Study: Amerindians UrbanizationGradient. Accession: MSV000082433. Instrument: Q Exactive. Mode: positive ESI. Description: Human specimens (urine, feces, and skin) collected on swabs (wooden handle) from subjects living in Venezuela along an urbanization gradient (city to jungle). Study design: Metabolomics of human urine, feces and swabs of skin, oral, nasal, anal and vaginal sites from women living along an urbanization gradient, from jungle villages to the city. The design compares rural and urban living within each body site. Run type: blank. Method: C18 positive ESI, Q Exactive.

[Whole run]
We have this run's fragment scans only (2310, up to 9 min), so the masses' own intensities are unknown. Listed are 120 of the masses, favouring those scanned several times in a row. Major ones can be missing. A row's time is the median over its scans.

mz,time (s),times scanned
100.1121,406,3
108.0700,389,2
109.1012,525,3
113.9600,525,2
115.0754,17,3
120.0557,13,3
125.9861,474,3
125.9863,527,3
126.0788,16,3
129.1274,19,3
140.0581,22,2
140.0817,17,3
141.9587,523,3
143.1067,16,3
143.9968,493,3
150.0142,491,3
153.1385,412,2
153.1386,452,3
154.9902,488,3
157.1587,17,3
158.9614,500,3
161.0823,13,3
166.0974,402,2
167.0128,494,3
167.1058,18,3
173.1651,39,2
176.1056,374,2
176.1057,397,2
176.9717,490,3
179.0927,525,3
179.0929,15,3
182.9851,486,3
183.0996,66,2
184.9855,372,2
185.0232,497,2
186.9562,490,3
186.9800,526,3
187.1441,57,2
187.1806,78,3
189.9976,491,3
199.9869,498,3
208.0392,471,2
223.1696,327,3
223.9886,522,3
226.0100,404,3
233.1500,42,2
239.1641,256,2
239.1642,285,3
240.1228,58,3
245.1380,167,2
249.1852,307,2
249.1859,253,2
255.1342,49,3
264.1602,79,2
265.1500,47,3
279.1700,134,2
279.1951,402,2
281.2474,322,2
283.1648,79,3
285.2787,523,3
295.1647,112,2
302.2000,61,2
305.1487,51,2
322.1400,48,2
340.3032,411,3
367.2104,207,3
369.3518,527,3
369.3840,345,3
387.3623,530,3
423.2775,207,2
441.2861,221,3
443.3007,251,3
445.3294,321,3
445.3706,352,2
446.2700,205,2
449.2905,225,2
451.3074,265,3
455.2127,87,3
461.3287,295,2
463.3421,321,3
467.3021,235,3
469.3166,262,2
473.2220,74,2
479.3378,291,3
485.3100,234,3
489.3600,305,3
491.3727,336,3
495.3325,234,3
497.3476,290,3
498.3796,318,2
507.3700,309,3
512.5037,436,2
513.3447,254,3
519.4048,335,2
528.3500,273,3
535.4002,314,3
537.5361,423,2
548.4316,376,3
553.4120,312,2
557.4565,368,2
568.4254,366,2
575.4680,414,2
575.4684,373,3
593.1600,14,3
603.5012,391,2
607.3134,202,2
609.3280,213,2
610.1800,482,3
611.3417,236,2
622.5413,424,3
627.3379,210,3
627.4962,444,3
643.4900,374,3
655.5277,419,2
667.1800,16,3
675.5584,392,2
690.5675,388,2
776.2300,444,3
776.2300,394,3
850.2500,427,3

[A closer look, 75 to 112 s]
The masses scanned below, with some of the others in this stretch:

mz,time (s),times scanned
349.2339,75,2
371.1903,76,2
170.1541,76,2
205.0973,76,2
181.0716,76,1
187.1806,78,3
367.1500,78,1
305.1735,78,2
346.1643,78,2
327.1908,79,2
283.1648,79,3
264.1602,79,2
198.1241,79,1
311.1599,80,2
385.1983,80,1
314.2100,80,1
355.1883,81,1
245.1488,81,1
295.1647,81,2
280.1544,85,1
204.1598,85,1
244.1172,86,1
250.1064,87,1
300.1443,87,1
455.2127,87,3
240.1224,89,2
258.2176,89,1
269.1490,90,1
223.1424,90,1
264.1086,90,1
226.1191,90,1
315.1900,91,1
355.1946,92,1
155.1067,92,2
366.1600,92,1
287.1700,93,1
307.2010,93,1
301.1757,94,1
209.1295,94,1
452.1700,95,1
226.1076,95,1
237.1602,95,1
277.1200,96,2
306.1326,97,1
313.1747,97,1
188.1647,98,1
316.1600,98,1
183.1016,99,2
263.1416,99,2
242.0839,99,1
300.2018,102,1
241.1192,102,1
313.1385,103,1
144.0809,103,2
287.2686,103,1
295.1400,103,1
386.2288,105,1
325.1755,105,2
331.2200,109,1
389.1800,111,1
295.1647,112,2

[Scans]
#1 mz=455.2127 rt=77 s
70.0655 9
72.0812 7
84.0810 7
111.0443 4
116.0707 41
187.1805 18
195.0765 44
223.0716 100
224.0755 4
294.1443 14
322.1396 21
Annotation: Best ion formula, uncertain: C20H31N4O8+. The call may need more than this one scan. Confidence 0.53.
Peak formulas, by exact mass:
  m/z 322.1396 C15H20N3O5+ (loss of C5H11NO3)
  m/z 294.1443 C14H20N3O4+ (loss of C6H11NO4)
  m/z 223.0716 C10H11N2O4+
  m/z 195.0765 C9H11N2O3+
  m/z 187.1805 C10H23N2O+
  m/z 116.0707 C5H10NO2+
  m/z 111.0443 C6H7O2+
  m/z 84.0810 C5H10N+
  m/z 72.0812 C4H10N+
  m/z 70.0655 C4H8N+

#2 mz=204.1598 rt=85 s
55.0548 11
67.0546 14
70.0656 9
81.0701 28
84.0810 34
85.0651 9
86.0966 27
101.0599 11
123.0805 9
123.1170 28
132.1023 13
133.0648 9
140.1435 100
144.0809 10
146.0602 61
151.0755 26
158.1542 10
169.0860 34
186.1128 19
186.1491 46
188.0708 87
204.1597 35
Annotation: Likely formula C10H21NO3 ([M+H]+, ion C10H22NO3+). Confidence 0.93. Likely class: Carboxylic acids and derivatives.
Peak formulas, by exact mass:
  m/z 204.1597 C10H22NO3+ (precursor)
  m/z 186.1491 C10H20NO2+ (loss of H2O)
  m/z 158.1542 C9H20NO+ (loss of CH2O2)
  m/z 140.1435 C9H18N+ (loss of CH2O2 + H2O)
  m/z 132.1023 C6H14NO2+ (loss of C4H8O)
  m/z 123.1170 C9H15+
  m/z 123.0805 C8H11O+
  m/z 101.0599 C5H9O2+ (loss of C5H13NO)
  m/z 86.0966 C5H12N+ (loss of C5H10O3)
  m/z 85.0651 C5H9O+ (loss of C5H13NO2)
  m/z 84.0810 C5H10N+ (loss of C5H12O3)
  m/z 81.0701 C6H9+
  m/z 70.0656 C4H8N+ (loss of C6H14O3)
  m/z 67.0546 C5H7+
  m/z 55.0548 C4H7+ (loss of C6H15NO3)

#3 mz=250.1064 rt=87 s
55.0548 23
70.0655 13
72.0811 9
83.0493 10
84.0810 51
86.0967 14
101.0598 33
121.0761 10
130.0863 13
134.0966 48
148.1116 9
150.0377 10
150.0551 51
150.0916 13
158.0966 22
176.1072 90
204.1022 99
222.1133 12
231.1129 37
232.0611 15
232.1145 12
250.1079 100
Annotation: Ion formula C13H16NO4+; adduct and structure open. Confidence 1.00.
Peak formulas, by exact mass:
  m/z 250.1079 C13H16NO4+ (precursor)
  m/z 222.1133 C12H16NO3+ (loss of CO)
  m/z 204.1022 C12H14NO2+ (loss of CH2O2)
  m/z 176.1072 C11H14NO+ (loss of C2H2O3)
  m/z 158.0966 C11H12N+ (loss of C2H4O4)
  m/z 150.0916 C9H12NO+ (loss of C4H4O3)
  m/z 150.0551 C8H8NO2+ (loss of C5H8O2)
  m/z 148.1116 C10H14N+ (loss of C3H2O4)
  m/z 134.0966 C9H12N+ (loss of C4H4O4)
  m/z 130.0863 C6H12NO2+ (loss of C7H4O2)
  m/z 101.0598 C5H9O2+ (loss of C8H7NO2)
  m/z 86.0967 C5H12N+ (loss of C8H4O4)
  m/z 84.0810 C5H10N+ (loss of C8H6O4)
  m/z 83.0493 C5H7O+ (loss of C8H9NO3)
  m/z 72.0811 C4H10N+ (loss of C9H6O4)
  m/z 70.0655 C4H8N+ (loss of C9H8O4)
  m/z 55.0548 C4H7+ (loss of C9H9NO4)

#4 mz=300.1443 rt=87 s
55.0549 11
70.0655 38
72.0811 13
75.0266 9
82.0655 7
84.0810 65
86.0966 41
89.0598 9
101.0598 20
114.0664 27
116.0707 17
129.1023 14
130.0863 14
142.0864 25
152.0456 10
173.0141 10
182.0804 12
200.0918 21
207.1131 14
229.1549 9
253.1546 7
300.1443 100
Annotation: Fragments with one fitting formula: 116.0707 C5H10NO2+, 89.0598 C4H9O2+, 86.0966 C5H12N+, 84.0810 C5H10N+, 82.0655 C5H8N+, 72.0811 C4H10N+, 70.0655 C4H8N+, 55.0549 C4H7+. Possible markers: 86.0966 (leucine or isoleucine immonium), 84.0810 (lysine or pipecolate immonium), 70.0655 (proline immonium).

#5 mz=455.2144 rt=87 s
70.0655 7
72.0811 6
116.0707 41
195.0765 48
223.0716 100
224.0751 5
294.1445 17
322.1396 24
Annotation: Best ion formula, uncertain: C20H31N4O8+. The call may need more than this one scan. Confidence 0.67.
Peak formulas, by exact mass:
  m/z 322.1396 C15H20N3O5+ (loss of C5H11NO3)
  m/z 294.1445 C14H20N3O4+ (loss of C6H11NO4)
  m/z 223.0716 C10H11N2O4+
  m/z 195.0765 C9H11N2O3+
  m/z 116.0707 C5H10NO2+
  m/z 72.0811 C4H10N+
  m/z 70.0655 C4H8N+

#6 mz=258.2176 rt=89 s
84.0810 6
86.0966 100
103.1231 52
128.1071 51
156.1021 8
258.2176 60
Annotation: Likely formula C13H27N3O2 ([M+H]+, ion C13H28N3O2+). Confidence 0.98. Likely class: Carboxylic acids and derivatives.
Peak formulas, by exact mass:
  m/z 258.2176 C13H28N3O2+ (precursor)
  m/z 156.1021 C8H14NO2+ (loss of C5H14N2)
  m/z 128.1071 C7H14NO+ (loss of C6H14N2O)
  m/z 103.1231 C5H15N2+ (loss of C8H13NO2)
  m/z 86.0966 C5H12N+ (loss of C8H16N2O2)
  m/z 84.0810 C5H10N+ (loss of C8H18N2O2)
Candidates for C13H27N3O2 [M+H]+, with the chance of each:
  0.10 CC(=O)NC(CC(C)C)C(=O)NCCCCCN (in silico)
  0.08 CCC(C)C(NC(C)=O)C(=O)NCCCCCN (in silico)
  0.82 other

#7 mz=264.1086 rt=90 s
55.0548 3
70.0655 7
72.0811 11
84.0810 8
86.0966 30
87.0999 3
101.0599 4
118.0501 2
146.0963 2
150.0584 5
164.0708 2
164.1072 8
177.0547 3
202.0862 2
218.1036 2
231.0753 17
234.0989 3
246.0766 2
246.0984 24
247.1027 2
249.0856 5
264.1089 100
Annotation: Mass differences fit H2O to 246.0984. Fragments with one fitting formula: 118.0501 C4H8NO3+, 86.0966 C5H12N+, 84.0810 C5H10N+, 72.0811 C4H10N+, 70.0655 C4H8N+, 55.0548 C4H7+. Possible markers: 86.0966 (leucine or isoleucine immonium), 84.0810 (lysine or pipecolate immonium), 70.0655 (proline immonium). Formula candidates: C11H22NO2S2+, score 0.10.

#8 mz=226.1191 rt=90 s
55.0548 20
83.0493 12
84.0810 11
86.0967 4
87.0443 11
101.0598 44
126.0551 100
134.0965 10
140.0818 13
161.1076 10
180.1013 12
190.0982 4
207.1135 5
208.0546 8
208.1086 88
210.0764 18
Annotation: Ion formula C10H16N3O3+; adduct and structure open. Confidence 1.00.
Peak formulas, by exact mass:
  m/z 208.1086 C10H14N3O2+ (loss of H2O)
  m/z 190.0982 C10H12N3O+ (loss of 2 H2O)
  m/z 140.0818 C6H10N3O+ (loss of C4H6O2)
  m/z 134.0965 C9H12N+ (loss of CH4N2O3)
  m/z 126.0551 C6H8NO2+ (loss of C4H8N2O)
  m/z 101.0598 C5H9O2+ (loss of C5H7N3O)
  m/z 87.0443 C4H7O2+ (loss of C6H9N3O)
  m/z 86.0967 C5H12N+ (loss of C5H4N2O3)
  m/z 84.0810 C5H10N+ (loss of C5H6N2O3)
  m/z 83.0493 C5H7O+ (loss of C5H9N3O2)
  m/z 55.0548 C4H7+ (loss of C6H9N3O3)

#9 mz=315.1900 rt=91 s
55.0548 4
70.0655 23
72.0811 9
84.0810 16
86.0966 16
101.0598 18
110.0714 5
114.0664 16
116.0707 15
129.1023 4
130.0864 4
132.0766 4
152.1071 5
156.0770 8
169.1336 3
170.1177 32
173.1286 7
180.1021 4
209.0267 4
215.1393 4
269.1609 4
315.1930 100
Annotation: Likely formula C15H26N2O5 ([M+H]+, ion C15H27N2O5+). Confidence 0.93. Likely class: Carboxylic acids and derivatives.
Peak formulas, by exact mass:
  m/z 315.1930 C15H27N2O5+ (precursor)
  m/z 269.1609 C14H23NO4+•
  m/z 215.1393 C10H19N2O3+ (loss of C5H8O2)
  m/z 180.1021 C10H14NO2+ (loss of C5H13NO3)
  m/z 173.1286 C8H17N2O2+ (loss of C7H10O3)
  m/z 170.1177 C9H16NO2+ (loss of C6H11NO3)
  m/z 169.1336 C9H17N2O+ (loss of C6H10O4)
  m/z 152.1071 C9H14NO+ (loss of C6H13NO4)
  m/z 130.0864 C6H12NO2+ (loss of C9H15NO3)
  m/z 129.1023 C6H13N2O+ (loss of C9H14O4)
  m/z 116.0707 C5H10NO2+ (loss of C10H17NO3)
  m/z 101.0598 C5H9O2+
  m/z 86.0966 C5H12N+
  m/z 84.0810 C5H10N+
  m/z 72.0811 C4H10N+
  m/z 70.0655 C4H8N+
  m/z 55.0548 C4H7+

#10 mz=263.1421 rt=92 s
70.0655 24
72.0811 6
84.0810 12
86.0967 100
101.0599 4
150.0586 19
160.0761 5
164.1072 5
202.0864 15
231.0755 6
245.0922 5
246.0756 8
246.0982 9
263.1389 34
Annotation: Likely Leu-met, CSCCC(NC(=O)C(N)CC(C)C)C(=O)O or a close isomer (C11H22N2O3S, [M+H]+). Confidence 0.72. Likely class: Carboxylic acids and derivatives.
Peak formulas, by exact mass:
  m/z 164.1072 C10H14NO+
  m/z 150.0586 C5H12NO2S+ (loss of C6H11NO)
  m/z 101.0599 C5H9O2+ (loss of C6H14N2OS)
  m/z 86.0967 C5H12N+ (loss of C6H11NO3S)
  m/z 84.0810 C5H10N+ (loss of C6H13NO3S)
  m/z 72.0811 C4H10N+ (loss of C7H13NO3S)
  m/z 70.0655 C4H8N+ (loss of C7H15NO3S)
Candidates for C11H22N2O3S [M+H]+, with the chance of each:
  0.28 Leu-met, CSCCC(NC(=O)C(N)CC(C)C)C(=O)O
  0.06 H-Ile-Met-OH, CCC(C)C(N)C(=O)NC(CCSC)C(=O)O
  0.66 other

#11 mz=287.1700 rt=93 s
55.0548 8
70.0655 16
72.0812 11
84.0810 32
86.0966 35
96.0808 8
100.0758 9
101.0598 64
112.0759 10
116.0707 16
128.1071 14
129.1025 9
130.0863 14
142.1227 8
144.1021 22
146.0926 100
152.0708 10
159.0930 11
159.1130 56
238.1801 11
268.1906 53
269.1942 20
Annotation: Fragments with one fitting formula: 116.0707 C5H10NO2+, 96.0808 C6H10N+, 86.0966 C5H12N+, 84.0810 C5H10N+, 72.0812 C4H10N+, 70.0655 C4H8N+, 55.0548 C4H7+. Possible markers: 86.0966 (leucine or isoleucine immonium), 84.0810 (lysine or pipecolate immonium), 70.0655 (proline immonium).

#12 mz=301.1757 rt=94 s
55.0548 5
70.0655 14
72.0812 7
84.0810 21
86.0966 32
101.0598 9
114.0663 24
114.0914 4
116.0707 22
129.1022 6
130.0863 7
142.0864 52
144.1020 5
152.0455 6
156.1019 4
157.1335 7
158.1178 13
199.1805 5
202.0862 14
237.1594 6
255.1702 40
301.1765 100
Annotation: Likely formula C14H24N2O5 ([M+H]+, ion C14H25N2O5+). Confidence 0.76.
Peak formulas, by exact mass:
  m/z 301.1765 C14H25N2O5+ (precursor)
  m/z 255.1702 C13H23N2O3+ (loss of CH2O2)
  m/z 237.1594 C13H21N2O2+ (loss of CH2O2 + H2O)
  m/z 202.0862 C12H12NO2+
  m/z 199.1805 C11H23N2O+ (loss of C3H2O4)
  m/z 158.1178 C8H16NO2+ (loss of C6H9NO3)
  m/z 157.1335 C8H17N2O+ (loss of C6H8O4)
  m/z 156.1019 C8H14NO2+ (loss of C6H11NO3)
  m/z 144.1020 C7H14NO2+ (loss of C7H11NO3)
  m/z 142.0864 C7H12NO2+ (loss of C7H13NO3)
  m/z 130.0863 C6H12NO2+ (loss of C8H13NO3)
  m/z 129.1022 C6H13N2O+ (loss of C8H12O4)
  m/z 116.0707 C5H10NO2+ (loss of C9H15NO3)
  m/z 114.0914 C6H12NO+ (loss of C8H13NO4)
  m/z 101.0598 C5H9O2+
  m/z 86.0966 C5H12N+
  m/z 84.0810 C5H10N+
  m/z 72.0812 C4H10N+
  m/z 70.0655 C4H8N+
  m/z 55.0548 C4H7+

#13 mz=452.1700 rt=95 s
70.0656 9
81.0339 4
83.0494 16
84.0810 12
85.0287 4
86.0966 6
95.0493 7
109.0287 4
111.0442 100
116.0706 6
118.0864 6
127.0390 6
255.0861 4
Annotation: Formula candidates: C25H26NO7+, score 0.65. Top candidate: [M+H]+ of C25H25NO7. Under C25H26NO7+: fragment formulas: 255.0861 C12H15O6+, 127.0390 C6H7O3+, 118.0864 C5H12NO2+, 116.0706 C5H10NO2+, 111.0442 C6H7O2+, 109.0287 C6H5O2+, 95.0493 C6H7O+, 86.0966 C5H12N+, 85.0287 C4H5O2+, 84.0810 C5H10N+, 83.0494 C5H7O+, 81.0339 C5H5O+, 70.0656 C4H8N+.

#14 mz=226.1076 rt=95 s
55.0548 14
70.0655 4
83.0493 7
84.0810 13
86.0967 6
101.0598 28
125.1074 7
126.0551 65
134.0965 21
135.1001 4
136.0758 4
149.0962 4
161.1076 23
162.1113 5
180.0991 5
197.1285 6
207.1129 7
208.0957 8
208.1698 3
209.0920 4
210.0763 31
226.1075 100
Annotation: Likely formula C11H15NO4 ([M+H]+, ion C11H16NO4+). Confidence 0.75.
Peak formulas, by exact mass:
  m/z 226.1075 C11H16NO4+ (precursor)
  m/z 210.0763 C10H12NO4+ (loss of CH4)
  m/z 208.0957 C11H14NO3+ (loss of H2O)
  m/z 149.0962 C10H13O+ (loss of CH3NO3)
  m/z 136.0758 C8H10NO+ (loss of C3H6O3)
  m/z 134.0965 C9H12N+ (loss of C2H4O4)
  m/z 126.0551 C6H8NO2+ (loss of C5H8O2)
  m/z 101.0598 C5H9O2+ (loss of C6H7NO2)
  m/z 86.0967 C5H12N+ (loss of C6H4O4)
  m/z 84.0810 C5H10N+ (loss of C6H6O4)
  m/z 83.0493 C5H7O+ (loss of C6H9NO3)
  m/z 70.0655 C4H8N+ (loss of C7H8O4)
  m/z 55.0548 C4H7+ (loss of C7H9NO4)
Candidates for C11H15NO4 [M+H]+, with the chance of each:
  0.15 5-(3-hydroxy-2-methyl-4-oxo-1-pyridinyl)pentanoic acid, Cc1c(O)c(=O)ccn1CCCCC(=O)O
  0.85 other

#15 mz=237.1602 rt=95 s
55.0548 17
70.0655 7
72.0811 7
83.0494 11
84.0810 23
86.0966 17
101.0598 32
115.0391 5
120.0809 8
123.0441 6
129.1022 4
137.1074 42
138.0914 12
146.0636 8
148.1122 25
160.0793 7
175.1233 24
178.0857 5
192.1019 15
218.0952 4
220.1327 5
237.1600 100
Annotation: Best ion formula, uncertain: C13H21N2O2+. Confidence 0.59.
Peak formulas, by exact mass:
  m/z 237.1600 C13H21N2O2+ (precursor)
  m/z 220.1327 C13H18NO2+ (loss of NH3)
  m/z 192.1019 C11H14NO2+ (loss of C2H7N)
  m/z 178.0857 C10H12NO2+ (loss of C3H9N)
  m/z 175.1233 C11H15N2+ (loss of C2H6O2)
  m/z 148.1122 C10H14N+ (loss of C3H7NO2)
  m/z 138.0914 C8H12NO+ (loss of C5H9NO)
  m/z 137.1074 C8H13N2+ (loss of C5H8O2)
  m/z 129.1022 C6H13N2O+ (loss of C7H8O)
  m/z 123.0441 C7H7O2+ (loss of C6H14N2)
  m/z 120.0809 C8H10N+ (loss of C5H11NO2)
  m/z 101.0598 C5H9O2+ (loss of C8H12N2)
  m/z 86.0966 C5H12N+ (loss of C8H9NO2)
  m/z 84.0810 C5H10N+ (loss of C8H11NO2)
  m/z 83.0494 C5H7O+ (loss of C8H14N2O)
  m/z 72.0811 C4H10N+ (loss of C9H11NO2)
  m/z 70.0655 C4H8N+ (loss of C9H13NO2)
  m/z 55.0548 C4H7+ (loss of C9H14N2O2)

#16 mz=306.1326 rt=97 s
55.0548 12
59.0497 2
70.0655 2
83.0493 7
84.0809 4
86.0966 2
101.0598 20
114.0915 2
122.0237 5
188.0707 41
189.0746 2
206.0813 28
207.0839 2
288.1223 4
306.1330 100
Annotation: Best ion formula, uncertain: C16H20NO5+. Confidence 0.74.
Peak formulas, by exact mass:
  m/z 306.1330 C16H20NO5+ (precursor)
  m/z 288.1223 C16H18NO4+ (loss of H2O)
  m/z 206.0813 C11H12NO3+ (loss of C5H8O2)
  m/z 188.0707 C11H10NO2+ (loss of C5H10O3)
  m/z 122.0237 C6H4NO2+ (loss of C10H16O3)
  m/z 114.0915 C6H12NO+ (loss of C10H8O4)
  m/z 101.0598 C5H9O2+
  m/z 86.0966 C5H12N+
  m/z 84.0809 C5H10N+
  m/z 83.0493 C5H7O+
  m/z 70.0655 C4H8N+
  m/z 59.0497 C3H7O+
  m/z 55.0548 C4H7+

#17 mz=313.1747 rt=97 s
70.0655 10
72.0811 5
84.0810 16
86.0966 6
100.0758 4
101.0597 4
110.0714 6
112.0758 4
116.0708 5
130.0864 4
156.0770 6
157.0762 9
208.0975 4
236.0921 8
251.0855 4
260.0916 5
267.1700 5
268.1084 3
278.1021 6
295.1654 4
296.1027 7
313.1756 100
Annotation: Mass differences fit H2O to 295.1654, CH2O2 to 267.1700. Fragments with one fitting formula: 157.0762 C10H9N2+, 116.0708 C5H10NO2+, 86.0966 C5H12N+, 84.0810 C5H10N+, 72.0811 C4H10N+, 70.0655 C4H8N+. Possible markers: 86.0966 (leucine or isoleucine immonium), 84.0810 (lysine or pipecolate immonium), 70.0655 (proline immonium). Formula candidates: C15H25N2O5+, score 0.41.

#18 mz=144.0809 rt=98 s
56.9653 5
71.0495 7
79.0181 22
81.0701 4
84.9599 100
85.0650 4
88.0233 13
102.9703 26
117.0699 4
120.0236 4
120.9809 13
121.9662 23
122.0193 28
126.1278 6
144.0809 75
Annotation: Best ion formula, uncertain: C10H10N+. This scan alone may not settle the call. Much of the strong signal is not assigned to this ion.

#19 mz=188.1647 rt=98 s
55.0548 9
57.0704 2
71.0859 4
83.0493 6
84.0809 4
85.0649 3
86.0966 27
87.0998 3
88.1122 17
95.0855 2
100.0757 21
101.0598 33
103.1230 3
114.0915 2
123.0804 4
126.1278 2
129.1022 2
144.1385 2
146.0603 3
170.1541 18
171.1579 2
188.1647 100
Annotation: Likely formula C10H21NO2 ([M+H]+, ion C10H22NO2+). Confidence 0.93.
Peak formulas, by exact mass:
  m/z 188.1647 C10H22NO2+ (precursor)
  m/z 170.1541 C10H20NO+ (loss of H2O)
  m/z 144.1385 C8H18NO+ (loss of C2H4O)
  m/z 126.1278 C8H16N+ (loss of C2H6O2)
  m/z 114.0915 C6H12NO+ (loss of C4H10O)
  m/z 101.0598 C5H9O2+ (loss of C5H13N)
  m/z 100.0757 C5H10NO+ (loss of C5H12O)
  m/z 95.0855 C7H11+
  m/z 88.1122 C5H14N+ (loss of C5H8O2)
  m/z 86.0966 C5H12N+ (loss of C5H10O2)
  m/z 85.0649 C5H9O+ (loss of C5H13NO)
  m/z 84.0809 C5H10N+ (loss of C5H12O2)
  m/z 83.0493 C5H7O+
  m/z 71.0859 C5H11+ (loss of C5H11NO2)
  m/z 57.0704 C4H9+ (loss of C6H13NO2)
  m/z 55.0548 C4H7+ (loss of C6H15NO2)

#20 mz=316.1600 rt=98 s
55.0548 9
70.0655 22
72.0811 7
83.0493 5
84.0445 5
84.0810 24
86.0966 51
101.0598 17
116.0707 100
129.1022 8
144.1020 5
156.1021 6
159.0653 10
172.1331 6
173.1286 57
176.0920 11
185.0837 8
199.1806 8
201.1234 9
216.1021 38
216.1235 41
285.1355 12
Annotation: Fragments with one fitting formula: 116.0707 C5H10NO2+, 86.0966 C5H12N+, 84.0810 C5H10N+, 84.0445 C4H6NO+, 72.0811 C4H10N+, 70.0655 C4H8N+, 55.0548 C4H7+. Possible markers: 86.0966 (leucine or isoleucine immonium), 84.0810 (lysine or pipecolate immonium), 70.0655 (proline immonium).

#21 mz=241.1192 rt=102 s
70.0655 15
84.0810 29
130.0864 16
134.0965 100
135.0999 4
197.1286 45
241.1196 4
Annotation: Likely formula C11H16N2O4 ([M+H]+, ion C11H17N2O4+). Confidence 0.90.
Peak formulas, by exact mass:
  m/z 241.1196 C11H17N2O4+ (precursor)
  m/z 197.1286 C10H17N2O2+ (loss of CO2)
  m/z 134.0965 C9H12N+ (loss of C2H5NO4)
  m/z 130.0864 C6H12NO2+ (loss of C5H5NO2)
  m/z 84.0810 C5H10N+ (loss of C6H7NO4)
  m/z 70.0655 C4H8N+ (loss of C7H9NO4)
Candidates for C11H16N2O4 [M+H]+, with the chance of each:
  0.12 NC(CCCCn1cccc1C(=O)O)C(=O)O (in silico)
  0.88 other

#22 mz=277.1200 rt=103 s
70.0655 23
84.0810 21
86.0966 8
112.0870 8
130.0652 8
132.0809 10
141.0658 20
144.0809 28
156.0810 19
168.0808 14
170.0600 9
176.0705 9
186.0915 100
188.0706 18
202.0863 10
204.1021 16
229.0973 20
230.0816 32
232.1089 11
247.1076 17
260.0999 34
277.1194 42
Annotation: Likely formula C14H16N2O4 ([M+H]+, ion C14H17N2O4+). Confidence 0.84.
Peak formulas, by exact mass:
  m/z 277.1194 C14H17N2O4+ (precursor)
  m/z 247.1076 C13H15N2O3+ (loss of CH2O)
  m/z 230.0816 C13H12NO3+ (loss of CH5NO)
  m/z 229.0973 C13H13N2O2+ (loss of CH4O2)
  m/z 204.1021 C12H14NO2+ (loss of C2H3NO2)
  m/z 202.0863 C12H12NO2+ (loss of C2H5NO2)
  m/z 188.0706 C11H10NO2+ (loss of C3H7NO2)
  m/z 186.0915 C12H12NO+ (loss of C2H5NO3)
  m/z 176.0705 C10H10NO2+ (loss of C4H7NO2)
  m/z 170.0600 C11H8NO+ (loss of C3H9NO3)
  m/z 168.0808 C12H10N+ (loss of C2H7NO4)
  m/z 156.0810 C11H10N+ (loss of C3H7NO4)
  m/z 144.0809 C10H10N+ (loss of C4H7NO4)
  m/z 141.0658 C6H9N2O2+ (loss of C8H8O2)
  m/z 132.0809 C9H10N+ (loss of C5H7NO4)
  m/z 130.0652 C9H8N+ (loss of C5H9NO4)
  m/z 86.0966 C5H12N+ (loss of C9H5NO4)
  m/z 84.0810 C5H10N+ (loss of C9H7NO4)
  m/z 70.0655 C4H8N+

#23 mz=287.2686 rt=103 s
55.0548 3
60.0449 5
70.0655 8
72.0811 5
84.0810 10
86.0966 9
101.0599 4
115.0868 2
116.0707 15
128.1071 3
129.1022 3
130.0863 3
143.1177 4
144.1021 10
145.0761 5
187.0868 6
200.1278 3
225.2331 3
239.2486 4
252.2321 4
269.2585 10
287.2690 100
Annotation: Likely formula C16H34N2O2 ([M+H]+, ion C16H35N2O2+). Confidence 0.87.
Peak formulas, by exact mass:
  m/z 287.2690 C16H35N2O2+ (precursor)
  m/z 269.2585 C16H33N2O+ (loss of H2O)
  m/z 252.2321 C16H30NO+ (loss of H2O + NH3)
  m/z 239.2486 C15H31N2+ (loss of CH4O2)
  m/z 225.2331 C14H29N2+ (loss of C2H6O2)
  m/z 144.1021 C7H14NO2+ (loss of C9H21N)
  m/z 143.1177 C7H15N2O+ (loss of C9H20O)
  m/z 130.0863 C6H12NO2+ (loss of C10H23N)
  m/z 129.1022 C6H13N2O+ (loss of C10H22O)
  m/z 128.1071 C7H14NO+ (loss of C9H21NO)
  m/z 116.0707 C5H10NO2+ (loss of C11H25N)
  m/z 115.0868 C5H11N2O+ (loss of C11H24O)
  m/z 101.0599 C5H9O2+ (loss of C11H26N2)
  m/z 86.0966 C5H12N+
  m/z 84.0810 C5H10N+
  m/z 72.0811 C4H10N+
  m/z 70.0655 C4H8N+
  m/z 60.0449 C2H6NO+
  m/z 55.0548 C4H7+

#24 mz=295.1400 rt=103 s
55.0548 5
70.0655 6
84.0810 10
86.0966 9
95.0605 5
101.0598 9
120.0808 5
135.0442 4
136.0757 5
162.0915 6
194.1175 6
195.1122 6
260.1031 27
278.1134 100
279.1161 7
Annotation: Likely formula C13H15N3O4 ([M+NH4]+, ion C13H19N4O4+). Confidence 0.75.
Peak formulas, by exact mass:
  m/z 278.1134 C13H16N3O4+ (loss of NH3)
  m/z 260.1031 C13H14N3O3+ (loss of H2O + NH3)
  m/z 195.1122 C10H15N2O2+ (loss of C3H4N2O2)
  m/z 194.1175 C11H16NO2+ (loss of C2H3N3O2)
  m/z 162.0915 C10H12NO+ (loss of C3H7N3O3)
  m/z 136.0757 C8H10NO+ (loss of C5H9N3O3)
  m/z 135.0442 C8H7O2+ (loss of C5H12N4O2)
  m/z 120.0808 C8H10N+ (loss of C5H9N3O4)
  m/z 101.0598 C5H9O2+ (loss of C8H10N4O2)
  m/z 95.0605 C5H7N2+
  m/z 86.0966 C5H12N+
  m/z 84.0810 C5H10N+
  m/z 70.0655 C4H8N+
  m/z 55.0548 C4H7+

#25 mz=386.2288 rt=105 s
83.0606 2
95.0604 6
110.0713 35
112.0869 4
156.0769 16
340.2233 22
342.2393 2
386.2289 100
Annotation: Best ion formula, uncertain: C18H32N3O6+. Confidence 0.89. Likely class: Carboxylic acids and derivatives.
Peak formulas, by exact mass:
  m/z 386.2289 C18H32N3O6+ (precursor)
  m/z 342.2393 C17H32N3O4+ (loss of CO2)
  m/z 340.2233 C17H30N3O4+ (loss of CH2O2)
  m/z 156.0769 C6H10N3O2+
  m/z 112.0869 C5H10N3+
  m/z 110.0713 C5H8N3+
  m/z 95.0604 C5H7N2+
  m/z 83.0606 C4H7N2+

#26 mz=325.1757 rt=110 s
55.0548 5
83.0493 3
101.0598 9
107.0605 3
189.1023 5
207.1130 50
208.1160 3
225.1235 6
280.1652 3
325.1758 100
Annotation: Best ion formula, uncertain: C16H25N2O5+. This scan alone may not settle the call. Confidence 0.76.
Peak formulas, by exact mass:
  m/z 325.1758 C16H25N2O5+ (precursor)
  m/z 225.1235 C11H17N2O3+ (loss of C5H8O2)
  m/z 207.1130 C11H15N2O2+ (loss of C5H10O3)
  m/z 189.1023 C11H13N2O+ (loss of C5H12O4)
  m/z 107.0605 C6H7N2+
  m/z 101.0598 C5H9O2+
  m/z 83.0493 C5H7O+
  m/z 55.0548 C4H7+

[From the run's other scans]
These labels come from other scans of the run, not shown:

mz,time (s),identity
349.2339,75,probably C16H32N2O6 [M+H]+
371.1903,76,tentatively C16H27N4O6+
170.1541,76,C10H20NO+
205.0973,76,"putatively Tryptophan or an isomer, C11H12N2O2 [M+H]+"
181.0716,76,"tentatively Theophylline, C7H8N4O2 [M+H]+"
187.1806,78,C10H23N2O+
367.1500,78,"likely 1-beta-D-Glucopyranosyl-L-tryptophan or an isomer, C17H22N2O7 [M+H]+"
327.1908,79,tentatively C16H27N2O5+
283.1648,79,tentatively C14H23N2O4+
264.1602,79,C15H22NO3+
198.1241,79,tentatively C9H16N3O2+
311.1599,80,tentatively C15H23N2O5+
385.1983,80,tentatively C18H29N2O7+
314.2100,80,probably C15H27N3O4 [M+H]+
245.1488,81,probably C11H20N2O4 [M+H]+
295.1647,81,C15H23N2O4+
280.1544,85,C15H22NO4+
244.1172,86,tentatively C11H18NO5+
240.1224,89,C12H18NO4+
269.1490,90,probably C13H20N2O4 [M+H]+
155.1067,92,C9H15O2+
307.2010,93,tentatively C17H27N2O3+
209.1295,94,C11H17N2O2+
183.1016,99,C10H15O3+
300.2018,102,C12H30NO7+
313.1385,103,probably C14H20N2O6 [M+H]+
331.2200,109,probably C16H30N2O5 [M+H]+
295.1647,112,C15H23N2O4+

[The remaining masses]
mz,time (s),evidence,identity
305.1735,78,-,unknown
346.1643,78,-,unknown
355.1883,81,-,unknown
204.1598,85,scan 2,probably C10H21NO3 [M+H]+
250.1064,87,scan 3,C13H16NO4+
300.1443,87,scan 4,unknown
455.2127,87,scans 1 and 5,tentatively C20H31N4O8+
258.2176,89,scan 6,probably C13H27N3O2 [M+H]+
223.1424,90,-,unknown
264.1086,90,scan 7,unknown
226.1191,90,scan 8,C10H16N3O3+
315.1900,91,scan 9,probably C15H26N2O5 [M+H]+
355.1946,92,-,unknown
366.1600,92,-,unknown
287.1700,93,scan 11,unknown
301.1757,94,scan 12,probably C14H24N2O5 [M+H]+
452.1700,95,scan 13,unknown
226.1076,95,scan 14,probably C11H15NO4 [M+H]+
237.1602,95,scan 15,tentatively C13H21N2O2+
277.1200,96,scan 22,probably C14H16N2O4 [M+H]+
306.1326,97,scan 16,tentatively C16H20NO5+
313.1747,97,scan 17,unknown
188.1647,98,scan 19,probably C10H21NO2 [M+H]+
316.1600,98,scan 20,unknown
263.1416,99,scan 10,"likely Leu-met or an isomer, C11H22N2O3S [M+H]+"
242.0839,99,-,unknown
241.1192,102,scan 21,probably C11H16N2O4 [M+H]+
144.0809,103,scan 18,tentatively C10H10N+ (the spectrum may be mixed)
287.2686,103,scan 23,probably C16H34N2O2 [M+H]+
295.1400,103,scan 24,probably C13H15N3O4 [M+NH4]+
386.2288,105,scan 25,tentatively C18H32N3O6+
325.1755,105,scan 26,tentatively C16H25N2O5+
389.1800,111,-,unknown